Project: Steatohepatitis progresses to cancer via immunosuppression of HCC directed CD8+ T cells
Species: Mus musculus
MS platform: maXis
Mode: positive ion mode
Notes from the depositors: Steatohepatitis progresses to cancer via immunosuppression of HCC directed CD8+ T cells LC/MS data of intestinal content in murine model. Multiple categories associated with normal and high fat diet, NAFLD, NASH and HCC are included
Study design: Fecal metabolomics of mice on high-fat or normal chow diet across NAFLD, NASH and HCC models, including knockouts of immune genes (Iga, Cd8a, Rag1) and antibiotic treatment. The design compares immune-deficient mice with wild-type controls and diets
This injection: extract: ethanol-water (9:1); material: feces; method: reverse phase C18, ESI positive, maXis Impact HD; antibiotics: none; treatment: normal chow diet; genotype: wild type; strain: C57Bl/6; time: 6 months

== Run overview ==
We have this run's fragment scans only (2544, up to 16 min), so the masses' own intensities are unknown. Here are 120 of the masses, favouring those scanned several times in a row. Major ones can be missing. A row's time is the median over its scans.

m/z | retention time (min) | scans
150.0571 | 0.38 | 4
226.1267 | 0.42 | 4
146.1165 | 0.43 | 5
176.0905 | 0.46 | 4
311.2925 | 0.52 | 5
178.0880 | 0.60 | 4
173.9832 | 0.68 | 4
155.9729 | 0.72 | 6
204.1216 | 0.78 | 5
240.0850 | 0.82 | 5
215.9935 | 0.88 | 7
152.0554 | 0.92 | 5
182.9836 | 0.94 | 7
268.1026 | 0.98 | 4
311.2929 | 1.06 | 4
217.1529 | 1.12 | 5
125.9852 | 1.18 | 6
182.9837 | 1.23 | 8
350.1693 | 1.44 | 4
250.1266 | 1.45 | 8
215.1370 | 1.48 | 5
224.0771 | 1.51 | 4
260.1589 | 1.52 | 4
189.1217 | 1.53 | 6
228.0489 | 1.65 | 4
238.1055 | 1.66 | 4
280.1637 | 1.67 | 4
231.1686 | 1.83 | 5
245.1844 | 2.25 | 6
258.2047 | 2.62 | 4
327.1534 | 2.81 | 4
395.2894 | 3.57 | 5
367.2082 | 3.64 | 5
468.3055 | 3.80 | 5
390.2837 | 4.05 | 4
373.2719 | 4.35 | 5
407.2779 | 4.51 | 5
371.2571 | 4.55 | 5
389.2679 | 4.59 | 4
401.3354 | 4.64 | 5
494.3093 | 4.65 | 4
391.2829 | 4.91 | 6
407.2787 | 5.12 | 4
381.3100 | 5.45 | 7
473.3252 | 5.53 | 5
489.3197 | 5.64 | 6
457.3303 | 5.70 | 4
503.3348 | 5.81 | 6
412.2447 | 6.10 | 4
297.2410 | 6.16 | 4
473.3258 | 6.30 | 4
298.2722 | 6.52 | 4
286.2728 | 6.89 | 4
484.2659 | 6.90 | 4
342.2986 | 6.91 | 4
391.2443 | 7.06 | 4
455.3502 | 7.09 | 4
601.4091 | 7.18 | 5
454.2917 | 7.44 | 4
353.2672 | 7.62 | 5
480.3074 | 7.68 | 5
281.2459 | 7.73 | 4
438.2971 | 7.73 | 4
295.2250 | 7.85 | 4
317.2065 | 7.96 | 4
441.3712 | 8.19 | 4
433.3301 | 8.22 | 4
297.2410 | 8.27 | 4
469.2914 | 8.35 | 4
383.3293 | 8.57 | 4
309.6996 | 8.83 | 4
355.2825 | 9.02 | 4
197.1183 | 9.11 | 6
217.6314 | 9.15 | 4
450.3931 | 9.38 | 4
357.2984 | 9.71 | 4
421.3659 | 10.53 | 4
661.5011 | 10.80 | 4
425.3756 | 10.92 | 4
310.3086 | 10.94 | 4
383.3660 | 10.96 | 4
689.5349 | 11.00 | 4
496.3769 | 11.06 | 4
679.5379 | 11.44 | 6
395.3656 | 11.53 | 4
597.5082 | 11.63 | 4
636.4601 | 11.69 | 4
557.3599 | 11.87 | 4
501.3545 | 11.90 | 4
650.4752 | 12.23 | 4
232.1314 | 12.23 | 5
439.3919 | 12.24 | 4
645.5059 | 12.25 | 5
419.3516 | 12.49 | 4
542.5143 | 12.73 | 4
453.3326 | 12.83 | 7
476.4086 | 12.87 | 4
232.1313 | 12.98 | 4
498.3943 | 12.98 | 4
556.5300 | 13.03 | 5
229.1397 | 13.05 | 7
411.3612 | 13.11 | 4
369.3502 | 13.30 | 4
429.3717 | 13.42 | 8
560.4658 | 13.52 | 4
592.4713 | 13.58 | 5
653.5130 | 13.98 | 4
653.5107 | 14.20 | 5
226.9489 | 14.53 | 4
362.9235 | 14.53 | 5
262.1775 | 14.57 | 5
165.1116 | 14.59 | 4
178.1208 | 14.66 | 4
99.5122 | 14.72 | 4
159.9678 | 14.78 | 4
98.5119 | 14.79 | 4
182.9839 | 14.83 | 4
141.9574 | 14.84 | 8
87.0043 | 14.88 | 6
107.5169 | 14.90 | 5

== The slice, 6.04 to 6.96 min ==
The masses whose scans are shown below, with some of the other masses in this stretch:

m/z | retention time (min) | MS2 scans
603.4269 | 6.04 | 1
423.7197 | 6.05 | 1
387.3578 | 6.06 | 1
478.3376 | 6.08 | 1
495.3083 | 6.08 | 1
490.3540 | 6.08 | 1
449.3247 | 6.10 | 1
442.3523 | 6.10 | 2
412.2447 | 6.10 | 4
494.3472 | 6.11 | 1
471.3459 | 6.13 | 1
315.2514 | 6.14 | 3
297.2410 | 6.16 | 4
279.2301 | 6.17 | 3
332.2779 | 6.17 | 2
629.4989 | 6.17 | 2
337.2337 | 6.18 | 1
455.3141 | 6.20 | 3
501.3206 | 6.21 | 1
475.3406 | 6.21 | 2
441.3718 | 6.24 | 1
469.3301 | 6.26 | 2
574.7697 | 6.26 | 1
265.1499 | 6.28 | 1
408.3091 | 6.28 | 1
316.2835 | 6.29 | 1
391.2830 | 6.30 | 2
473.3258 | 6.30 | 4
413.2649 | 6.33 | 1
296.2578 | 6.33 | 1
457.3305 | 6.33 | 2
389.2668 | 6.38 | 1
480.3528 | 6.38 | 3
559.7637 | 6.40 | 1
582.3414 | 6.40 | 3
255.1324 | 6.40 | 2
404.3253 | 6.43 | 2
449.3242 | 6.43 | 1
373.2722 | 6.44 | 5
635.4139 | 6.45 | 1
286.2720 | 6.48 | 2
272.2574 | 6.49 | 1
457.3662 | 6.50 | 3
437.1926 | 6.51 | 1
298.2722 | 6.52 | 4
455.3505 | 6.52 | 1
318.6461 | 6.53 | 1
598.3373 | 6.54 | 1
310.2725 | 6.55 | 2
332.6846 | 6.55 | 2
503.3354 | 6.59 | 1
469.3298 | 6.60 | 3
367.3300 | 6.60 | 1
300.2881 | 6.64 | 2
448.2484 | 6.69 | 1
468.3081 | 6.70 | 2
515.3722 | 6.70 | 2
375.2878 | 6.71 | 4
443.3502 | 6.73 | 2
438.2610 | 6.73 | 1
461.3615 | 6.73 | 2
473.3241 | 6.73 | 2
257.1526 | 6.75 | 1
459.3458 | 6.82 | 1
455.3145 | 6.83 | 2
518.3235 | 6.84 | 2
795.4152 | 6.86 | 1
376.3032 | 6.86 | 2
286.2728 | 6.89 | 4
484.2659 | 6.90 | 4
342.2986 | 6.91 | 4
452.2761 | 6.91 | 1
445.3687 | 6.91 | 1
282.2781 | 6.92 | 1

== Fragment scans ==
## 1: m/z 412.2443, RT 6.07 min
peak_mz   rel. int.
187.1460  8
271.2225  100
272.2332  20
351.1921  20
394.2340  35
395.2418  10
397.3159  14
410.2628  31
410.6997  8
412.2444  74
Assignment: Peaks explained: 394.2340 C18H37NO6P+, 351.1921 C16H32O6P+, 187.1460 C14H19+. [M+H]+ of LPE 13:0, C18H38NO7P (rule-based lipid annotation).

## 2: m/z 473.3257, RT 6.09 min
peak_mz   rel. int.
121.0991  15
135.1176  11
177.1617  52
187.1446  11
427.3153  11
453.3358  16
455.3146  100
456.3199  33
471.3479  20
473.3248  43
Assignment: Assigned ions: 455.3146 C29H43O4+, 177.1617 C13H21+. Composition C29H45O5+; not identified further. Estimated probability 0.99.

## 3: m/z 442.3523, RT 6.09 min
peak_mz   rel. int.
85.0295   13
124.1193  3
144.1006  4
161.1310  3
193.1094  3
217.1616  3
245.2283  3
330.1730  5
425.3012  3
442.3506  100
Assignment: Fragment formulas: 161.1310 C12H17+, 144.1006 C7H14NO2+. Tentative composition C25H48NO5+.

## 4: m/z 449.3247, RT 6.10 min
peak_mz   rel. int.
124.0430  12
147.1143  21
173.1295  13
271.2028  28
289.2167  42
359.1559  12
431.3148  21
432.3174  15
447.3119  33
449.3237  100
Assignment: Losses from the precursor: H2O to 431.3148. Tentative composition C27H45O5+. This scan alone may not settle the call.

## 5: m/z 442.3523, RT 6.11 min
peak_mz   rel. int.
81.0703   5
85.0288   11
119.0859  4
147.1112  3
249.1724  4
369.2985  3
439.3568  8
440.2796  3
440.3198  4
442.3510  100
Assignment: Peaks explained: 119.0859 C9H11+, 85.0288 C4H5O2+, 81.0703 C6H9+. acylcarnitine; CAR 18:1;O; C25H47NO5; [M+H]+. Only the carbons, unsaturation and extra oxygens of the chain are known.

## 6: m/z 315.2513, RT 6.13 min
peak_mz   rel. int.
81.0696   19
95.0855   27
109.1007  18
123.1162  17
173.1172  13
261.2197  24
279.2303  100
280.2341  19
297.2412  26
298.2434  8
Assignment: Peaks explained: 297.2412 C18H33O3+, 279.2303 C18H31O2+, 95.0855 C7H11+. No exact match. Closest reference: FA 18:2;O ([M+H]+ 297.2424), shifted by +18.0106 (+H2O). That gives C18H35O4+. Treat the relationship as a lead only.

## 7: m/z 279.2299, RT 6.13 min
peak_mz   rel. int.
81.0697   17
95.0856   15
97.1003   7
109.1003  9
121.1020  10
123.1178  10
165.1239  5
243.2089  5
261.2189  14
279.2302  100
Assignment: Peaks explained: 261.2189 C18H29O+, 95.0856 C7H11+, 81.0697 C6H9+. Composition C18H31O2+; not identified further. Estimated probability 1.00. Class: Fatty Acyls.

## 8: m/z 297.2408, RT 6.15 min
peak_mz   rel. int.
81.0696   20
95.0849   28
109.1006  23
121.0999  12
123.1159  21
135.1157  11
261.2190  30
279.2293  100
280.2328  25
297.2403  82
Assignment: Fragment formulas: 279.2293 C18H31O2+, 261.2190 C18H29O+, 109.1006 C8H13+, 95.0849 C7H11+. Composition C18H33O3+; not identified further. May be an in-source fragment. Estimated probability 1.00.

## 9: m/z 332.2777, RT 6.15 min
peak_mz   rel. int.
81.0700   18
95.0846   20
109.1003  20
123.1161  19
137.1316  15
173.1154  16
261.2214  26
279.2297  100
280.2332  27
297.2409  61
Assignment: Assigned product ions: 297.2409 C18H33O3+, 279.2297 C18H31O2+, 261.2214 C18H29O+, 123.1161 C9H15+, 109.1003 C8H13+, 95.0846 C7H11+. C18H38NO4+; most likely C18H34O4 as [M+NH4]+. No structure assigned. Estimated probability 0.97.

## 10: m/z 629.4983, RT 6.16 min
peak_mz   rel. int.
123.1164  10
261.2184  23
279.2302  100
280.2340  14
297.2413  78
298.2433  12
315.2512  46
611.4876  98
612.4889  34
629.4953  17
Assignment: Comes out with scan 9, and together they fit one molecule, C18H34O4, as [M+NH4]+ there and [2M+H]+ here. That would make the ion C36H69O8+.

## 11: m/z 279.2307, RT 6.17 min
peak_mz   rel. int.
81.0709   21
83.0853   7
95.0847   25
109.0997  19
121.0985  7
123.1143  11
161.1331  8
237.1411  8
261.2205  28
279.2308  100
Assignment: Elutes with scan 9, and the two masses fit one molecule, C18H34O4, as [M+NH4]+ there and [M+H-2H2O]+ here. The ion is then C18H31O2+.

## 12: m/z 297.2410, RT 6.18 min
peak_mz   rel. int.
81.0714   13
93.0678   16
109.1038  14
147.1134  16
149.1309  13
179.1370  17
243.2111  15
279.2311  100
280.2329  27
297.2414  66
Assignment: Elutes with scan 9, and together they fit one molecule, C18H34O4, as [M+NH4]+ there and [M+H-H2O]+ here. The ion is then C18H33O3+.

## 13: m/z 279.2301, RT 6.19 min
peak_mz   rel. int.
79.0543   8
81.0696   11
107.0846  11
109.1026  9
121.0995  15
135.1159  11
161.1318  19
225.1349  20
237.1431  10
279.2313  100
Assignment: Appears at about the same time as scan 9, and the two masses fit one molecule, C18H34O4, as [M+NH4]+ there and [M+H-2H2O]+ here. That would make the ion C18H31O2+.

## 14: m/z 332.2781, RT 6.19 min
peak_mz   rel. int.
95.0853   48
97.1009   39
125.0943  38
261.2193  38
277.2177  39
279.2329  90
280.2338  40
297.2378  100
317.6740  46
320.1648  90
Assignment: Assigned ions: 261.2193 C18H29O+, 125.0943 C8H13O+, 97.1009 C7H13+, 95.0853 C7H11+. Tentative composition C18H38NO4+. Some main peaks are unassigned, so the spectrum may be mixed.

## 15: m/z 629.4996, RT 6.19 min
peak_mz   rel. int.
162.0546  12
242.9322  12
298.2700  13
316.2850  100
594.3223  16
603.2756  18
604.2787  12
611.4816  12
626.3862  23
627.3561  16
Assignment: Comes out with scan 9, and the two masses fit one molecule, C18H34O4, as [M+NH4]+ there and [2M+H]+ here. The ion is then C36H69O8+.

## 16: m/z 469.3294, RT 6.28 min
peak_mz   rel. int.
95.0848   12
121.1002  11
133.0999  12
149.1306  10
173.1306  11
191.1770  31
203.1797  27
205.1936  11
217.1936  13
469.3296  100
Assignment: Assigned product ions: 217.1936 C16H25+, 191.1770 C14H23+, 95.0848 C7H11+. Composition C30H45O4+; not identified further. Estimated probability 1.00. Class: Prenol lipids.

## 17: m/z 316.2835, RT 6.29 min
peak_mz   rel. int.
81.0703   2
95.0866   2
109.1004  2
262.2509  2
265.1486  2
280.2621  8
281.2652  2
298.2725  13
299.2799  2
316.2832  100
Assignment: Fragment formulas: 298.2725 C18H36NO2+, 280.2621 C18H34NO+, 262.2509 C18H32N+, 109.1004 C8H13+, 81.0703 C6H9+. C18H38NO3+; most likely C18H37NO3 as [M+H]+. No structure assigned. Estimated probability 0.88.
Ranked candidates for C18H37NO3 [M+H]+:
Prosopine, CC(O)CCCCCCCCCCC1CCC(O)C(CO)N1, p=0.12
something else, p=0.88

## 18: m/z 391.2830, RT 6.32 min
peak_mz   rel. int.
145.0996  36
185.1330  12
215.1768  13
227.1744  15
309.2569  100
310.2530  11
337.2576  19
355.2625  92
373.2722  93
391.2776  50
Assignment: Neutral losses: H2O (water) to 373.2722, H4O2 (two waters) to 355.2625. [M+H]+ of C24H38O4. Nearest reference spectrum 12-Ketolithocholic acid, CC(CCC(=O)O)C1CCC2C3CCC4CC(O)CCC4(C)C3CC(=O)C12C; the fit is partial, so an isomer is as likely. Class: Lipids and lipid-like molecules > Steroids and steroid derivatives.

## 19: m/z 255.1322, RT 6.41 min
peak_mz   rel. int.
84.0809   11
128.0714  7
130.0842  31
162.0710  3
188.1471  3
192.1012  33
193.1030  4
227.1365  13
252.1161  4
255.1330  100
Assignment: Assigned ions: 227.1365 C11H19N2O3+, 192.1012 C11H14NO2+, 130.0842 C6H12NO2+. C12H19N2O4+; most likely C12H18N2O4 as [M+H]+. No structure assigned. Estimated probability 0.91. Class: Carboxylic acids and derivatives.
Ranked candidates for C12H18N2O4 [M+H]+:
Furosine, NC(CCCCNCC(=O)c1ccco1)C(=O)O, p=0.19
something else, p=0.81

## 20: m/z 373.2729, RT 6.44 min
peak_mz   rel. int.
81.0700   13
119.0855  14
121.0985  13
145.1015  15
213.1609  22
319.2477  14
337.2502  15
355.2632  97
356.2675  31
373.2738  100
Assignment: Assigned ions: 355.2632 C24H35O2+, 337.2502 C24H33O+, 213.1609 C16H21+, 119.0855 C9H11+. Composition C24H37O3+; not identified further. Estimated probability 0.99.

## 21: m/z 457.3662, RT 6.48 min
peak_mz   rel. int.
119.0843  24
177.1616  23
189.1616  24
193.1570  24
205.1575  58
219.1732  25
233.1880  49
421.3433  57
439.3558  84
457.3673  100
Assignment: Assigned product ions: 439.3558 C30H47O2+, 205.1575 C14H21O+. C30H49O3+; most likely C30H48O3 as [M+H]+. No structure assigned. Estimated probability 0.82.

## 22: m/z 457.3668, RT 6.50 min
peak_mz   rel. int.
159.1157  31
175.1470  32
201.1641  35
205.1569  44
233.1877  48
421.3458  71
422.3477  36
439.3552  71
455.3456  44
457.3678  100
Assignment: Assigned product ions: 439.3552 C30H47O2+, 421.3458 C30H45O+. Composition C30H49O3+; not identified further. Estimated probability 1.00.

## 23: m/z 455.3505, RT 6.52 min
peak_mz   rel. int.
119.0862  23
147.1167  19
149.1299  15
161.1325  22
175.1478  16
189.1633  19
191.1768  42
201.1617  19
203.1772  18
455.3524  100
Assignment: Peaks explained: 191.1768 C14H23+, 161.1325 C12H17+. Composition C30H47O3+; not identified further. Estimated probability 0.99. Class: Prenol lipids.
Ranked candidates:
Sanguisorbigenin, CC1=C(C)C2C3=CCC4C5(C)CCC(O)C(C)(C)C5CCC4(C)C3(C)CCC2(C(=O)O)CC1 as [M+H]+, p=0.08
Echinocystic acid, CC1(C)CCC2(C(=O)O)C(O)CC3(C)C(=CCC4C5(C)CCC(O)C(C)(C)C5CCC43C)C2C1 as [M+H-H2O]+, p=0.06
something else, p=0.86

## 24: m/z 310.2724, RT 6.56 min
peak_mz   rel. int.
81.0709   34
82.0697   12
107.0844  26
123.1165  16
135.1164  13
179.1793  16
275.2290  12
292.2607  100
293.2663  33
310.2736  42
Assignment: Fragments: 292.2607 C19H34NO+, 179.1793 C13H23+, 135.1164 C10H15+, 123.1165 C9H15+, 107.0844 C8H11+. Composition C19H36NO2+; not identified further. Estimated probability 0.99.

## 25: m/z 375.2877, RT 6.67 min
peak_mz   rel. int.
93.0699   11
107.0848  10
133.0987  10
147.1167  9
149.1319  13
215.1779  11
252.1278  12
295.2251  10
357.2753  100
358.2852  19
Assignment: Fragments: 357.2753 C24H37O2+, 215.1779 C16H23+, 149.1319 C11H17+, 93.0699 C7H9+. Composition C24H39O3+; not identified further. Estimated probability 1.00. Class: Steroids and steroid derivatives.

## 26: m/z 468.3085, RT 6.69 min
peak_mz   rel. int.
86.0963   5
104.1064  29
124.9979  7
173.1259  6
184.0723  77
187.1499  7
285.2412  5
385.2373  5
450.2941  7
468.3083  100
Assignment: Fragments: 184.0723 C5H15NO4P+, 104.1064 C5H14NO+. lysophosphatidylcholine; LPC 14:0; C22H46NO7P; [M+H]+. Branching and the place of the chain on the backbone are not determined.

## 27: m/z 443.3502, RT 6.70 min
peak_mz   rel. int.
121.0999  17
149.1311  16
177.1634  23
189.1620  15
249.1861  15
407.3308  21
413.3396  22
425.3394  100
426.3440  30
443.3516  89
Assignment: Assigned product ions: 425.3394 C29H45O2+, 413.3396 C28H45O2+, 407.3308 C29H43O+, 177.1634 C13H21+, 149.1311 C11H17+, 121.0999 C9H13+. Composition C29H47O3+; not identified further. Estimated probability 1.00.

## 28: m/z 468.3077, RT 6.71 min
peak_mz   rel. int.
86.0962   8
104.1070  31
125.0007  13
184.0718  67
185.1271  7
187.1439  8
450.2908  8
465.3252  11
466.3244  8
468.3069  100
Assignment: Peaks explained: 184.0718 C5H15NO4P+, 104.1070 C5H14NO+, 86.0962 C5H12N+. Level 3: LPC 14:0 | C22H46NO7P | [M+H]+. Branching and the place of the chain on the backbone are not determined.

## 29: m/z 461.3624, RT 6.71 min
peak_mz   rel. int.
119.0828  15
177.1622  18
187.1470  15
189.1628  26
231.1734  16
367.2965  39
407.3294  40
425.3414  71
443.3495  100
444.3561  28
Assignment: Fragments: 443.3495 C29H47O3+, 425.3414 C29H45O2+. Composition C29H49O4+; not identified further. Estimated probability 1.00.

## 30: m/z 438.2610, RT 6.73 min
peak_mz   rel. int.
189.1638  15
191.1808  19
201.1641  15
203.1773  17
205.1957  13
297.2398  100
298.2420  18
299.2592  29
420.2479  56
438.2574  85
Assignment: Fragment formulas: 420.2479 C20H39NO6P+, 297.2398 C18H33O3+, 203.1773 C15H23+, 189.1638 C14H21+. Fragments are those of a lysophosphatidylethanolamine. Mass fits LPE 15:1, C20H40NO7P, as [M+H]+.

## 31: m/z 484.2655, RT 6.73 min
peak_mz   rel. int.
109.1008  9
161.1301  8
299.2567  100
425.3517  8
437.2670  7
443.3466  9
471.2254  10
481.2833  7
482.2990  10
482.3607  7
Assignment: Fragment formulas: 299.2567 C18H35O3+, 109.1008 C8H13+. Tentative composition C21H43NO9P+. Estimated probability 0.75. Class: Glycerophospholipids.

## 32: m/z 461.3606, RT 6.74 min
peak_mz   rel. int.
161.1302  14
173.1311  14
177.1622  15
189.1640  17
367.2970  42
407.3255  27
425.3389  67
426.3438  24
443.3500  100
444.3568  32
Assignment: Assigned ions: 443.3500 C29H47O3+, 425.3389 C29H45O2+, 367.2970 C26H39O+. Composition C29H49O4+; not identified further. Estimated probability 1.00.

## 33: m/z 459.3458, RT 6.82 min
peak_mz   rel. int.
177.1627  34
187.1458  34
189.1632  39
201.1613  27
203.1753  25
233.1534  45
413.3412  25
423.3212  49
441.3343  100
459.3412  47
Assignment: Assigned ions: 441.3343 C29H45O3+, 423.3212 C29H43O2+, 233.1534 C15H21O2+, 189.1632 C14H21+. Composition C29H47O4+; not identified further. Estimated probability 1.00. Class: Prenol lipids.

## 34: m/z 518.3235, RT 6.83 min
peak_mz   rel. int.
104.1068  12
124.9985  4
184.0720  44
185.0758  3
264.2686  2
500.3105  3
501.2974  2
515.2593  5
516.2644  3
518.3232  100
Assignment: Assigned product ions: 501.2974 C26H46O7P+, 500.3105 C26H47NO6P+, 264.2686 C18H34N+, 184.0720 C5H15NO4P+, 124.9985 C2H6O4P+, 104.1068 C5H14NO+. Level 3: LPC 18:3 | C26H48NO7P | [M+H]+. The chain is known only by its carbons and double bonds.

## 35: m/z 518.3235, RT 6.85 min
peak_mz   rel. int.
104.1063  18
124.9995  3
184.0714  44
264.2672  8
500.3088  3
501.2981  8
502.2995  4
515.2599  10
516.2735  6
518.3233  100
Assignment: LPC 18:3, C26H48NO7P, [M+H]+; lysophosphatidylcholine by its class-specific fragments. Double-bond position and branching are not determined.

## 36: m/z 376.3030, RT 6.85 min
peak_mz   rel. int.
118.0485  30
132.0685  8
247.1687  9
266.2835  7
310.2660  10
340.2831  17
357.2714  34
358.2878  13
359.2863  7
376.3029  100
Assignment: Losses from the precursor: 2 H2O to 340.2831. Low-mass fragments fit 118.0485 C4H8NO3+.

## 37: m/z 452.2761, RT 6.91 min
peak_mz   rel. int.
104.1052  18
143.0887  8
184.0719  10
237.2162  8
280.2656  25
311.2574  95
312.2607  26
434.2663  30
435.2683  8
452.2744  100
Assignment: Assigned product ions: 434.2663 C21H41NO6P+, 311.2574 C19H35O3+, 184.0719 C5H15NO4P+, 104.1052 C5H14NO+. Composition C21H43NO7P+; not identified further. Estimated probability 0.96. Class: Glycerophospholipids.

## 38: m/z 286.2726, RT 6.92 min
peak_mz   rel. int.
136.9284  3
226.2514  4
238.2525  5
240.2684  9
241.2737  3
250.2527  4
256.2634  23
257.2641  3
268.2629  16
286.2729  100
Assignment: Peaks explained: 268.2629 C17H34NO+, 256.2634 C16H34NO+. C17H36NO2+; most likely C17H35NO2 as [M+H]+. No structure assigned. Estimated probability 0.92.
Ranked candidates for C17H35NO2 [M+H]+:
3-dehydro-15-methylhexadecasphinganine, CC(C)CCCCCCCCCCCC(=O)C(N)CO, p=0.15
something else, p=0.85

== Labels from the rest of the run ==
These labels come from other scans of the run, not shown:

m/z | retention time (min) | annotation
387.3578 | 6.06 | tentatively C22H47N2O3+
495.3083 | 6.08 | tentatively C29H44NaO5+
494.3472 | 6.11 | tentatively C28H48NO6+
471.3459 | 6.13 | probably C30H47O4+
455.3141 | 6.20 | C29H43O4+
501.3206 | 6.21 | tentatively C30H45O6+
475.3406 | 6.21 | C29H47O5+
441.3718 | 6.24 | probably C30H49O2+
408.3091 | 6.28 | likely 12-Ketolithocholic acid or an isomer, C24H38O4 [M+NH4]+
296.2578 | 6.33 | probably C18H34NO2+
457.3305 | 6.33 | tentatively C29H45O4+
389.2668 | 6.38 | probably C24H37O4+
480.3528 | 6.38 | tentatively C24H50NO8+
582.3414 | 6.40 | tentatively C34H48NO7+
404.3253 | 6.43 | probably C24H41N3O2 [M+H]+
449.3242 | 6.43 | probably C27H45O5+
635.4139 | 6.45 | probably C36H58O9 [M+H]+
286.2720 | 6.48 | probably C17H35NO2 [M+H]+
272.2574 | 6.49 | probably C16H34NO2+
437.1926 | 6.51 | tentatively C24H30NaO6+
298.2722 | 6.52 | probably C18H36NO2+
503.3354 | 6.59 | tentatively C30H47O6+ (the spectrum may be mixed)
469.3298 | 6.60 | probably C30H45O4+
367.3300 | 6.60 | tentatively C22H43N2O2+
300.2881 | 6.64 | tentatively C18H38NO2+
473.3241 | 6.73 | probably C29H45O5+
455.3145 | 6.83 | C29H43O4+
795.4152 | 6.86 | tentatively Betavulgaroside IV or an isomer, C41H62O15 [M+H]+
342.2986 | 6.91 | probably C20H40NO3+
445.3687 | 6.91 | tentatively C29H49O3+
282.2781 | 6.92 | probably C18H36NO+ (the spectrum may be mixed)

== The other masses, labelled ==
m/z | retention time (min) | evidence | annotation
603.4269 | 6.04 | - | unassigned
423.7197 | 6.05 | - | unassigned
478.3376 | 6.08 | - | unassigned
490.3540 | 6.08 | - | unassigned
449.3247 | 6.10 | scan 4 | tentatively C27H45O5+
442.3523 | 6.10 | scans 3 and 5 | CAR 18:1;O, C25H47NO5 [M+H]+
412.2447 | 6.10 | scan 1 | LPE 13:0, C18H38NO7P [M+H]+
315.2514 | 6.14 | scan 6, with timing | probably [M+H]+ of the molecule that gives 332.2779 (C18H34O4)
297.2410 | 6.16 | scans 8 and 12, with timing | probably [M+H-H2O]+ of the molecule that gives 332.2779 (C18H34O4)
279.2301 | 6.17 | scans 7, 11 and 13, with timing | probably [M+H-2H2O]+ of the molecule that gives 332.2779 (C18H34O4)
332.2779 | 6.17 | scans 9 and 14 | probably C18H34O4 [M+NH4]+
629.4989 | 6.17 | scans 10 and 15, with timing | probably [2M+H]+ of the molecule that gives 332.2779 (C18H34O4)
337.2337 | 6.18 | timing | probably [M+Na]+ of the molecule that gives 332.2779 (C18H34O4)
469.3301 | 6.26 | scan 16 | C30H45O4+
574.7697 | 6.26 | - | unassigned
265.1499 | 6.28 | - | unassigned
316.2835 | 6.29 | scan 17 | probably C18H37NO3 [M+H]+
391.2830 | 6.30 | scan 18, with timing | probably [M+H]+ of the molecule that gives 408.3091 (likely 12-Ketolithocholic acid or an isomer)
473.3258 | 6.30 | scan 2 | C29H45O5+
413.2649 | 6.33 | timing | probably [M+Na]+ of the molecule that gives 408.3091 (likely 12-Ketolithocholic acid or an isomer)
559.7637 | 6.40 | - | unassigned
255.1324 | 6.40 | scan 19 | probably C12H18N2O4 [M+H]+
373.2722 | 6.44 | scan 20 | C24H37O3+
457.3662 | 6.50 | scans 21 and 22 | probably C30H48O3 [M+H]+
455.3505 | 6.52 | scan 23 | C30H47O3+
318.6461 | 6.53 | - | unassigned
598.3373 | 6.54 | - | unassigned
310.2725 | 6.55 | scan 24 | C19H36NO2+
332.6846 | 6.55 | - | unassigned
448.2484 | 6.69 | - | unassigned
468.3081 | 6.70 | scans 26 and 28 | LPC 14:0, C22H46NO7P [M+H]+
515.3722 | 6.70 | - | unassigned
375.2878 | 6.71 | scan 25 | C24H39O3+
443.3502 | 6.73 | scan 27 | C29H47O3+
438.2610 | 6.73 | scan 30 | LPE 15:1, C20H40NO7P [M+H]+
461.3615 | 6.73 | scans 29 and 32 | C29H49O4+
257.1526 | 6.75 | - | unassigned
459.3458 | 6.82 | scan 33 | C29H47O4+
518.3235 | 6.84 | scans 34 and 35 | LPC 18:3, C26H48NO7P [M+H]+
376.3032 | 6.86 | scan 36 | unassigned
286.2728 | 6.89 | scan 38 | probably C17H35NO2 [M+H]+
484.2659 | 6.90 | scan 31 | tentatively C21H43NO9P+
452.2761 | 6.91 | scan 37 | C21H43NO7P+

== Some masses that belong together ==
- At 6.17 min, 6 masses probably come from one molecule, C18H34O4: 332.2779 [M+NH4]+, 315.2514 [M+H]+, 337.2337 [M+Na]+, 297.2410 [M+H-H2O]+, 279.2301 [M+H-2H2O]+ and 629.4989 [2M+H]+.
- At 6.28 min, 3 masses probably come from one molecule, likely 12-Ketolithocholic acid or an isomer (C24H38O4): 408.3091 [M+NH4]+, 391.2830 [M+H]+ and 413.2649 [M+Na]+.